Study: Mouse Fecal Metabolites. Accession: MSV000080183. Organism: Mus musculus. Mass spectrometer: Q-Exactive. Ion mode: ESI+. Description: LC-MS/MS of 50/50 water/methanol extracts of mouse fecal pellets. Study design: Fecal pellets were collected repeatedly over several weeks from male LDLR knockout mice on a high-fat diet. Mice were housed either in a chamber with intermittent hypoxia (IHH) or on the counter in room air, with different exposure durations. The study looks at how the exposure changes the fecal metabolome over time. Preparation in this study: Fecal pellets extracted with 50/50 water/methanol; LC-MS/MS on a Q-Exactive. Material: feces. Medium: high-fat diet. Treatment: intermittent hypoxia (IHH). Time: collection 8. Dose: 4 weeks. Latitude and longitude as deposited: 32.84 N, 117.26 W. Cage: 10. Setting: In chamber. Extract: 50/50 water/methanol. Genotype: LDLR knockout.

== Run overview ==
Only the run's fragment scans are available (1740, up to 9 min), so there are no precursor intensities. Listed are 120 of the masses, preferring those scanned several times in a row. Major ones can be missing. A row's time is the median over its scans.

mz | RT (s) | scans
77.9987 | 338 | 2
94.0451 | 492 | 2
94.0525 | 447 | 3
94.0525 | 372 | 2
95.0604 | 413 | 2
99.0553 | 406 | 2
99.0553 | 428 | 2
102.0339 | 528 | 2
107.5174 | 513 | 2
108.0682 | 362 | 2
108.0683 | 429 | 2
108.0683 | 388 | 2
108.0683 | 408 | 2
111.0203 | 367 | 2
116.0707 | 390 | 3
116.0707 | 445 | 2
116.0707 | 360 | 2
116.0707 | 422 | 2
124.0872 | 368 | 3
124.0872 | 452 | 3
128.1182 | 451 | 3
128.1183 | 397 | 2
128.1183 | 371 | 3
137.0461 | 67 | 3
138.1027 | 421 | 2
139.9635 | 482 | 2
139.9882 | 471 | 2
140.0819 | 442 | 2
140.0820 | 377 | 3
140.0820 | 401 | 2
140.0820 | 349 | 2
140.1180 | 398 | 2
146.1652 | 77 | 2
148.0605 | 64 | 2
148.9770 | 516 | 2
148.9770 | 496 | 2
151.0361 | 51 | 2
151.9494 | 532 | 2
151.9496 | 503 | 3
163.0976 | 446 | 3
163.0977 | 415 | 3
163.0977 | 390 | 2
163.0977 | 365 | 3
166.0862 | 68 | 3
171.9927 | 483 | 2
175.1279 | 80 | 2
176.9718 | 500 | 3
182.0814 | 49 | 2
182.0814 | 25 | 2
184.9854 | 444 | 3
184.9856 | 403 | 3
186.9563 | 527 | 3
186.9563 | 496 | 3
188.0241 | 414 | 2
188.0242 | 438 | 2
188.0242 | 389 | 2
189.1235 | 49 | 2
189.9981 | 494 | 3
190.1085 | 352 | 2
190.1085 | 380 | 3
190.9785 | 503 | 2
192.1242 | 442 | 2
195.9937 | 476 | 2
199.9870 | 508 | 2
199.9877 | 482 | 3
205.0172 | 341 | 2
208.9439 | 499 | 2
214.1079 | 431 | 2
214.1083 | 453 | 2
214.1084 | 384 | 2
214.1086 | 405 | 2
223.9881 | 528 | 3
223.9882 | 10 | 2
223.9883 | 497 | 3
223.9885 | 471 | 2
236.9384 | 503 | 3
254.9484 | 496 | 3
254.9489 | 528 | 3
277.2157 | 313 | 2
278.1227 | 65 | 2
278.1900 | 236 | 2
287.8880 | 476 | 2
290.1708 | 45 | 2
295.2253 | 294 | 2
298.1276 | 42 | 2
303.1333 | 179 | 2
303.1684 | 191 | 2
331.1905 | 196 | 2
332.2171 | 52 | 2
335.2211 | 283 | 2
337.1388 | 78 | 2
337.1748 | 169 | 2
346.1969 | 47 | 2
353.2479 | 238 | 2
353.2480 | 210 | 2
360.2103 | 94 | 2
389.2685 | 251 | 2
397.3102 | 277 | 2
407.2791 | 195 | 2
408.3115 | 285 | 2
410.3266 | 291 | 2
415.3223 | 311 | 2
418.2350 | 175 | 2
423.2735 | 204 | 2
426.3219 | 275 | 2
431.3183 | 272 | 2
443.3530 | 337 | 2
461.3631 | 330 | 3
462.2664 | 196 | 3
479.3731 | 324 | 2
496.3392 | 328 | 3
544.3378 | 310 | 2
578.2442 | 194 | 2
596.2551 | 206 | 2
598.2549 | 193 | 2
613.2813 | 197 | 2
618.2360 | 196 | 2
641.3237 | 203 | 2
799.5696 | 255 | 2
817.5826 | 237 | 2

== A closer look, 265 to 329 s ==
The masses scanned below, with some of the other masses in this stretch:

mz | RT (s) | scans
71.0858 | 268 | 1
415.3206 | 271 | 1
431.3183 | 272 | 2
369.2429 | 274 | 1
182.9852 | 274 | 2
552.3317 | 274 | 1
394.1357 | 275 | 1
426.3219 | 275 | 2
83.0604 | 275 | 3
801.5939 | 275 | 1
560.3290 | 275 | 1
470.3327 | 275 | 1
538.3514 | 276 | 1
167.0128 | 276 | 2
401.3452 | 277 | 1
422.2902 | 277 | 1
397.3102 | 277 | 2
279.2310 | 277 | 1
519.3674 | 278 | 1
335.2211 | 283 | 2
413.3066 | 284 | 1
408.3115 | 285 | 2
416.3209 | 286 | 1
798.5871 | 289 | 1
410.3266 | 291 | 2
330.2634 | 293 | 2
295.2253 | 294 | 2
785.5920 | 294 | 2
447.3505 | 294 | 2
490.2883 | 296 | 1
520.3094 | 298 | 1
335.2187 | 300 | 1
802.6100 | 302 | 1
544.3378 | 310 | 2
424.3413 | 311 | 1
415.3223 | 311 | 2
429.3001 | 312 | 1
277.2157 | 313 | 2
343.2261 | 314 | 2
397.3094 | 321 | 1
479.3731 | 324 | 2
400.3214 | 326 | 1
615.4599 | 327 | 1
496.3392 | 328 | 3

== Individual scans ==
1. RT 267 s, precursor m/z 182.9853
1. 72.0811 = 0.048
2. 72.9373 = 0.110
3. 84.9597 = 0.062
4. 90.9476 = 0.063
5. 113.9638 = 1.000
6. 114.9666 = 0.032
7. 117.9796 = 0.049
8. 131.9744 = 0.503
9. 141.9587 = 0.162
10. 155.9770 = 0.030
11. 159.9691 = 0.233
Reads as inorganic or metal-containing ion. Confidence 0.80.

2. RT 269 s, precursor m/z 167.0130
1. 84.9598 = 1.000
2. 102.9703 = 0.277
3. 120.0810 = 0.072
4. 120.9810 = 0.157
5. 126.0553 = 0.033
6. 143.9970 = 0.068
Reads as inorganic or metal-containing ion. Confidence 0.80.

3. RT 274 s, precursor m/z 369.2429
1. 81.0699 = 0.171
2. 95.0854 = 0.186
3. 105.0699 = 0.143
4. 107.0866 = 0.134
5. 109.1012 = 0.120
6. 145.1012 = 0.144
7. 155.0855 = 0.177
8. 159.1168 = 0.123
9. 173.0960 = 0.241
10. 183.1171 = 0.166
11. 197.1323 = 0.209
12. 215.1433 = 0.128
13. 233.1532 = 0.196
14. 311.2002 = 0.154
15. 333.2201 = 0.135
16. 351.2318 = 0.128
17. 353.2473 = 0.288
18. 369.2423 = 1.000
Composition C24H33O3+; not identified further. Confidence 0.99. Class: Steroids and steroid derivatives.
Peak assignments: 369.2423 = C24H33O3+ (precursor) | 351.2318 = C24H31O2+ (loss of H2O) | 333.2201 = C24H29O+ (loss of 2 H2O) | 311.2002 = C21H27O2+ (loss of C3H6O) | 233.1532 = C15H21O2+ | 215.1433 = C15H19O+ | 197.1323 = C15H17+ | 183.1171 = C14H15+ | 173.0960 = C12H13O+ | 159.1168 = C12H15+ | 155.0855 = C12H11+ | 145.1012 = C11H13+ | 109.1012 = C8H13+ | 107.0866 = C8H11+ | 105.0699 = C8H9+ | 95.0854 = C7H11+ | 81.0699 = C6H9+

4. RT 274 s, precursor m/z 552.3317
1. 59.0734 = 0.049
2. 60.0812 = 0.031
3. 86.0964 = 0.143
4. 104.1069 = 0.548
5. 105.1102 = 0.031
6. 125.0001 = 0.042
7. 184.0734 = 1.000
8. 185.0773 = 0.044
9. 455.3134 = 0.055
Tentatively the lipid LPC 18:2;O2 (C26H50NO9P, [M+H]+). Confidence 0.90.
Peak assignments: 455.3134 = C22H48O7P+ (loss of C4H3NO2) | 184.0734 = C5H15NO4P+ | 125.0001 = C2H6O4P+ | 104.1069 = C5H14NO+ | 86.0964 = C5H12N+

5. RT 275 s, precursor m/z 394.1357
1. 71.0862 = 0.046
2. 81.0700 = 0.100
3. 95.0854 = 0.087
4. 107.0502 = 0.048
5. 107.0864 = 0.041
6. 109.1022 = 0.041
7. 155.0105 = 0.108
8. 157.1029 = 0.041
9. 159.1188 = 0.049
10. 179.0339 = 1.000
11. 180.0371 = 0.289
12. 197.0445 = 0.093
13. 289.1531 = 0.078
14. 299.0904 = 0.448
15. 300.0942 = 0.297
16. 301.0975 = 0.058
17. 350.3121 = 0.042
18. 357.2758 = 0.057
Low-mass fragments fit 95.0854 C7H11+, 81.0700 C6H9+. Formula: undetermined. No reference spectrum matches.

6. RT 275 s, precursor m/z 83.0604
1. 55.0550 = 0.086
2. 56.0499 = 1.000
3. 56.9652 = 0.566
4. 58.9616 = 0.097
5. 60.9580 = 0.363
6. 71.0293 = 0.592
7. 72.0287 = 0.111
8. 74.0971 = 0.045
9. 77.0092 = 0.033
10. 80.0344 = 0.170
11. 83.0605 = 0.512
Composition C4H7N2+; not identified further. A better scan would help confirm this. Some main peaks are unassigned, so the spectrum may be mixed.

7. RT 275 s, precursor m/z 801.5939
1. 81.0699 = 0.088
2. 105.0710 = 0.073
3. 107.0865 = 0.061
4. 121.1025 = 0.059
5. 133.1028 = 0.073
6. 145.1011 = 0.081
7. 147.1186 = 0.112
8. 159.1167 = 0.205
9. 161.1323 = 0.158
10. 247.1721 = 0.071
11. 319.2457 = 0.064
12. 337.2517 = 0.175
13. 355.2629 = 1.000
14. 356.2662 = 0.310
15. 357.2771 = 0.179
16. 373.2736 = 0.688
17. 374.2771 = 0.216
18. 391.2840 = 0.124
Low-mass fragments fit 161.1323 C12H17+, 159.1167 C12H15+, 145.1011 C11H13+, 107.0865 C8H11+, 105.0710 C8H9+, 81.0699 C6H9+. Formula: undetermined. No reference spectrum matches.

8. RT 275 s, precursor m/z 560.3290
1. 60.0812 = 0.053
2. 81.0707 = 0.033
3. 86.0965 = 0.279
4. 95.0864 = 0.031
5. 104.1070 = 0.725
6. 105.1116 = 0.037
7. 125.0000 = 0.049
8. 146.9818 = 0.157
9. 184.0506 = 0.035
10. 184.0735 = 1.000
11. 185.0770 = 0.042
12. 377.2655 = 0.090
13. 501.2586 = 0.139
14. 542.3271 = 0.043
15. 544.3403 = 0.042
Best ion formula, uncertain: C26H52NNaO8P+. This ion alone may not settle the call. Confidence 0.71.
Peak assignments: 501.2586 = C23H43NaO8P+ (loss of C3H9N) | 377.2655 = C21H38NaO4+ | 146.9818 = C2H5NaO4P+ | 104.1070 = C5H14NO+ | 86.0965 = C5H12N+ | 60.0812 = C3H10N+

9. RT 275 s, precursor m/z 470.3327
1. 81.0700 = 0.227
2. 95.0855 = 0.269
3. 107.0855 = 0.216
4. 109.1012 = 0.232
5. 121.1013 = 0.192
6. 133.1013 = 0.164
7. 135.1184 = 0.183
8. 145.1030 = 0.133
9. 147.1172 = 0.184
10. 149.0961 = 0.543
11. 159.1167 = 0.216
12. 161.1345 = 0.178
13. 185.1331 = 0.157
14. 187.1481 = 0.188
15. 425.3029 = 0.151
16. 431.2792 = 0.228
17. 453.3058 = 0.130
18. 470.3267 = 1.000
Neutral losses: NH3 to 453.3058. Low-mass fragments fit 159.1167 C12H15+, 147.1172 C11H15+, 133.1013 C10H13+, 121.1013 C9H13+, 109.1012 C8H13+, 107.0855 C8H11+, 95.0855 C7H11+, 81.0700 C6H9+. Formula: undetermined. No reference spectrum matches.

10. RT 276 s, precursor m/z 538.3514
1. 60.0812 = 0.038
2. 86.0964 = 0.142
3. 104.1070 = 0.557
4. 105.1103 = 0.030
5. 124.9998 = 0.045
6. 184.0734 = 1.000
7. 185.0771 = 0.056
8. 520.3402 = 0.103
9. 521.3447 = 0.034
[M+H]+ of LPC 18:1;O, C26H52NO8P. Confidence 0.91.
Peak assignments: 520.3402 = C26H51NO7P+ (loss of H2O) | 184.0734 = C5H15NO4P+ | 124.9998 = C2H6O4P+ | 104.1070 = C5H14NO+ | 86.0964 = C5H12N+

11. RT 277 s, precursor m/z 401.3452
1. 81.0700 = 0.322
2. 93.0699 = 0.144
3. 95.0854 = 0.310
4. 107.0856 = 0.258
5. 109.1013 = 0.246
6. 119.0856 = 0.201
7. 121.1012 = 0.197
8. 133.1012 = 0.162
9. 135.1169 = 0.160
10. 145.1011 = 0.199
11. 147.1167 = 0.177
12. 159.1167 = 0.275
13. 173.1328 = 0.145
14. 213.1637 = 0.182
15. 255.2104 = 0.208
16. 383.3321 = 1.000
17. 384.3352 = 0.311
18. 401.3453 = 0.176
Low-mass fragments fit 173.1328 C13H17+, 159.1167 C12H15+, 147.1167 C11H15+, 145.1011 C11H13+, 135.1169 C10H15+, 133.1012 C10H13+, 121.1012 C9H13+, 119.0856 C9H11+, 109.1013 C8H13+, 107.0856 C8H11+, 95.0854 C7H11+, 93.0699 C7H9+, 81.0700 C6H9+. Formula: undetermined. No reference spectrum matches.

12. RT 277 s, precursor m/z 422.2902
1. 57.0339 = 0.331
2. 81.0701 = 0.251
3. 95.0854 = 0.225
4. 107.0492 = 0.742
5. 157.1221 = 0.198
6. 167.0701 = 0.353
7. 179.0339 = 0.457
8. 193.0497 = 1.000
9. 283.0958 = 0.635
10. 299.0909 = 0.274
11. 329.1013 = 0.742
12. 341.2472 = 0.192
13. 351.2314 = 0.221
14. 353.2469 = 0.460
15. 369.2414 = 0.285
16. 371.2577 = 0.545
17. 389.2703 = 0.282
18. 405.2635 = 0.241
Best ion formula, uncertain: C24H40NO5+. Confidence 0.80.
Peak assignments: 405.2635 = C24H37O5+ (loss of NH3) | 369.2414 = C24H33O3+ (loss of 2 H2O + NH3) | 351.2314 = C24H31O2+ | 341.2472 = C23H33O2+ | 193.0497 = C10H9O4+ | 179.0339 = C9H7O4+ | 167.0701 = C9H11O3+ | 157.1221 = C9H17O2+ | 107.0492 = C7H7O+ | 95.0854 = C7H11+ | 81.0701 = C6H9+ | 57.0339 = C3H5O+

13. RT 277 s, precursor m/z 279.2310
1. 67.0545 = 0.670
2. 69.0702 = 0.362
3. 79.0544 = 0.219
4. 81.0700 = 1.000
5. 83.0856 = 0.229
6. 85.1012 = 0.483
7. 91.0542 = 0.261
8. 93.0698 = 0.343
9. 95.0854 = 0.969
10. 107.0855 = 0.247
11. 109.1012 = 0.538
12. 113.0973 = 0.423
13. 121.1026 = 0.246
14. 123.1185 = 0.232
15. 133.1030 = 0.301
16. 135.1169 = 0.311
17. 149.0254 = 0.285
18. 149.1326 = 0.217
Low-mass fragments fit 149.1326 C11H17+, 135.1169 C10H15+, 109.1012 C8H13+, 107.0855 C8H11+, 95.0854 C7H11+, 93.0698 C7H9+, 91.0542 C7H7+, 85.1012 C6H13+, 83.0856 C6H11+, 81.0700 C6H9+, 79.0544 C6H7+, 69.0702 C5H9+, 67.0545 C5H7+. Formula candidates: C18H31O2+, score 0.30. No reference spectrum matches.

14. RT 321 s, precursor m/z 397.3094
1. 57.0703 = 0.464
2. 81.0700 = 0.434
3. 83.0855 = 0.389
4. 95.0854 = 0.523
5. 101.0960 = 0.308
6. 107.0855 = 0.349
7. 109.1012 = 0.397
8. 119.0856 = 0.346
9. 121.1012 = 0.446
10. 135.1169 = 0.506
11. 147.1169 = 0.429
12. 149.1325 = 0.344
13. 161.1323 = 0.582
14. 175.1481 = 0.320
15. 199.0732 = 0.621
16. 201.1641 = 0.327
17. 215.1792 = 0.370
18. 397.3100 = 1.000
Composition C27H41O2+; not identified further. Confidence 1.00. Class: Steroids and steroid derivatives.
Peak assignments: 397.3100 = C27H41O2+ (precursor) | 215.1792 = C16H23+ | 201.1641 = C15H21+ | 175.1481 = C13H19+ | 161.1323 = C12H17+ | 149.1325 = C11H17+ | 147.1169 = C11H15+ | 135.1169 = C10H15+ | 121.1012 = C9H13+ | 119.0856 = C9H11+ | 109.1012 = C8H13+ | 107.0855 = C8H11+ | 101.0960 = C6H13O+ | 95.0854 = C7H11+ | 83.0855 = C6H11+ | 81.0700 = C6H9+ | 57.0703 = C4H9+

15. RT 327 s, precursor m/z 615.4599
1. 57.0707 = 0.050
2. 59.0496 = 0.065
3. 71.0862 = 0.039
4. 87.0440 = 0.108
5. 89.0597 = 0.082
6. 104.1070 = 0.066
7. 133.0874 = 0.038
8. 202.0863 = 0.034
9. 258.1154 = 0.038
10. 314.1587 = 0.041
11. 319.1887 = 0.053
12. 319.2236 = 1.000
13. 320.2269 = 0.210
Low-mass fragments fit 104.1070 C5H14NO+, 89.0597 C4H9O2+, 87.0440 C4H7O2+, 59.0496 C3H7O+, 57.0707 C4H9+. Formula: undetermined. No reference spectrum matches.

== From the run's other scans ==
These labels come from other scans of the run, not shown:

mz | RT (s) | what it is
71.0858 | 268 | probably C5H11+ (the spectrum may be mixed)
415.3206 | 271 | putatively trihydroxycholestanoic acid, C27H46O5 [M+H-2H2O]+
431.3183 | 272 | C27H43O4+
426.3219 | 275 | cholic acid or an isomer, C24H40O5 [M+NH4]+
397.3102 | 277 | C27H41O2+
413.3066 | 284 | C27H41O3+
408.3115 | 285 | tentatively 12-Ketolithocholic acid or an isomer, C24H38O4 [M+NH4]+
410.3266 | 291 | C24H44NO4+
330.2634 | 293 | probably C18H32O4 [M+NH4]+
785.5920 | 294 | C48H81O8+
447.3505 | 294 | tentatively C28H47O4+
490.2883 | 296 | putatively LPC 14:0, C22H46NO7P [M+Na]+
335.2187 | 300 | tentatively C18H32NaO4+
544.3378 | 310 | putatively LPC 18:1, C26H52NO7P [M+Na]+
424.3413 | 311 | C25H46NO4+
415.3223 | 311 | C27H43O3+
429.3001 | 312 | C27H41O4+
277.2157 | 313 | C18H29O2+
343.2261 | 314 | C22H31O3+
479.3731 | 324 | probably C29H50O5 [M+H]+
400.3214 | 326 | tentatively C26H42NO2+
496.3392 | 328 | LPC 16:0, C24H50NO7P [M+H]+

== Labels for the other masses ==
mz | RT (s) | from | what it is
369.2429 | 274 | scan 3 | C24H33O3+
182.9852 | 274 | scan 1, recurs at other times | probably an inorganic or metal-containing ion (perhaps background, or a peak's tail)
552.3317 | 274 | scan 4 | tentatively LPC 18:2;O2, C26H50NO9P [M+H]+
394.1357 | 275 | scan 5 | no label
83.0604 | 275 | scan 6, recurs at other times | probably C4H7N2+ (the spectrum may be mixed) (perhaps background, or a peak's tail)
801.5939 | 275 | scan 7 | no label
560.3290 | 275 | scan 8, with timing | probably [M+Na]+ of the molecule that gives 538.3514 (LPC 18:1;O)
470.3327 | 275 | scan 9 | no label
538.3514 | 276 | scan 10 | LPC 18:1;O, C26H52NO8P [M+H]+
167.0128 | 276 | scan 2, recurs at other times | probably an inorganic or metal-containing ion (perhaps background, or a peak's tail)
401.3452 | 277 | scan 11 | no label
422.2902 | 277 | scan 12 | tentatively C24H40NO5+
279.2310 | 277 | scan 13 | no label
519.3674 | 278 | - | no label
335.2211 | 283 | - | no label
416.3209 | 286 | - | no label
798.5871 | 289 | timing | probably [2M+NH4]+ of the molecule that gives 408.3115 (tentatively 12-Ketolithocholic acid or an isomer)
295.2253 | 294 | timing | probably [M+H-H2O]+ of the molecule that gives 330.2634 (C18H32O4)
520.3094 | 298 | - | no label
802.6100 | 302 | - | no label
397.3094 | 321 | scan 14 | C27H41O2+
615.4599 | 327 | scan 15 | no label

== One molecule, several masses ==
- At 276 s, 2 masses probably come from one molecule, LPC 18:1;O (C26H52NO8P): 538.3514 [M+H]+ and 560.3290 [M+Na]+.
- At 285 s, 2 masses probably come from one molecule, tentatively 12-Ketolithocholic acid or an isomer (C24H38O4): 408.3115 [M+NH4]+ and 798.5871 [2M+NH4]+.
- At 293 s, 2 masses probably come from one molecule, C18H32O4: 330.2634 [M+NH4]+ and 295.2253 [M+H-H2O]+.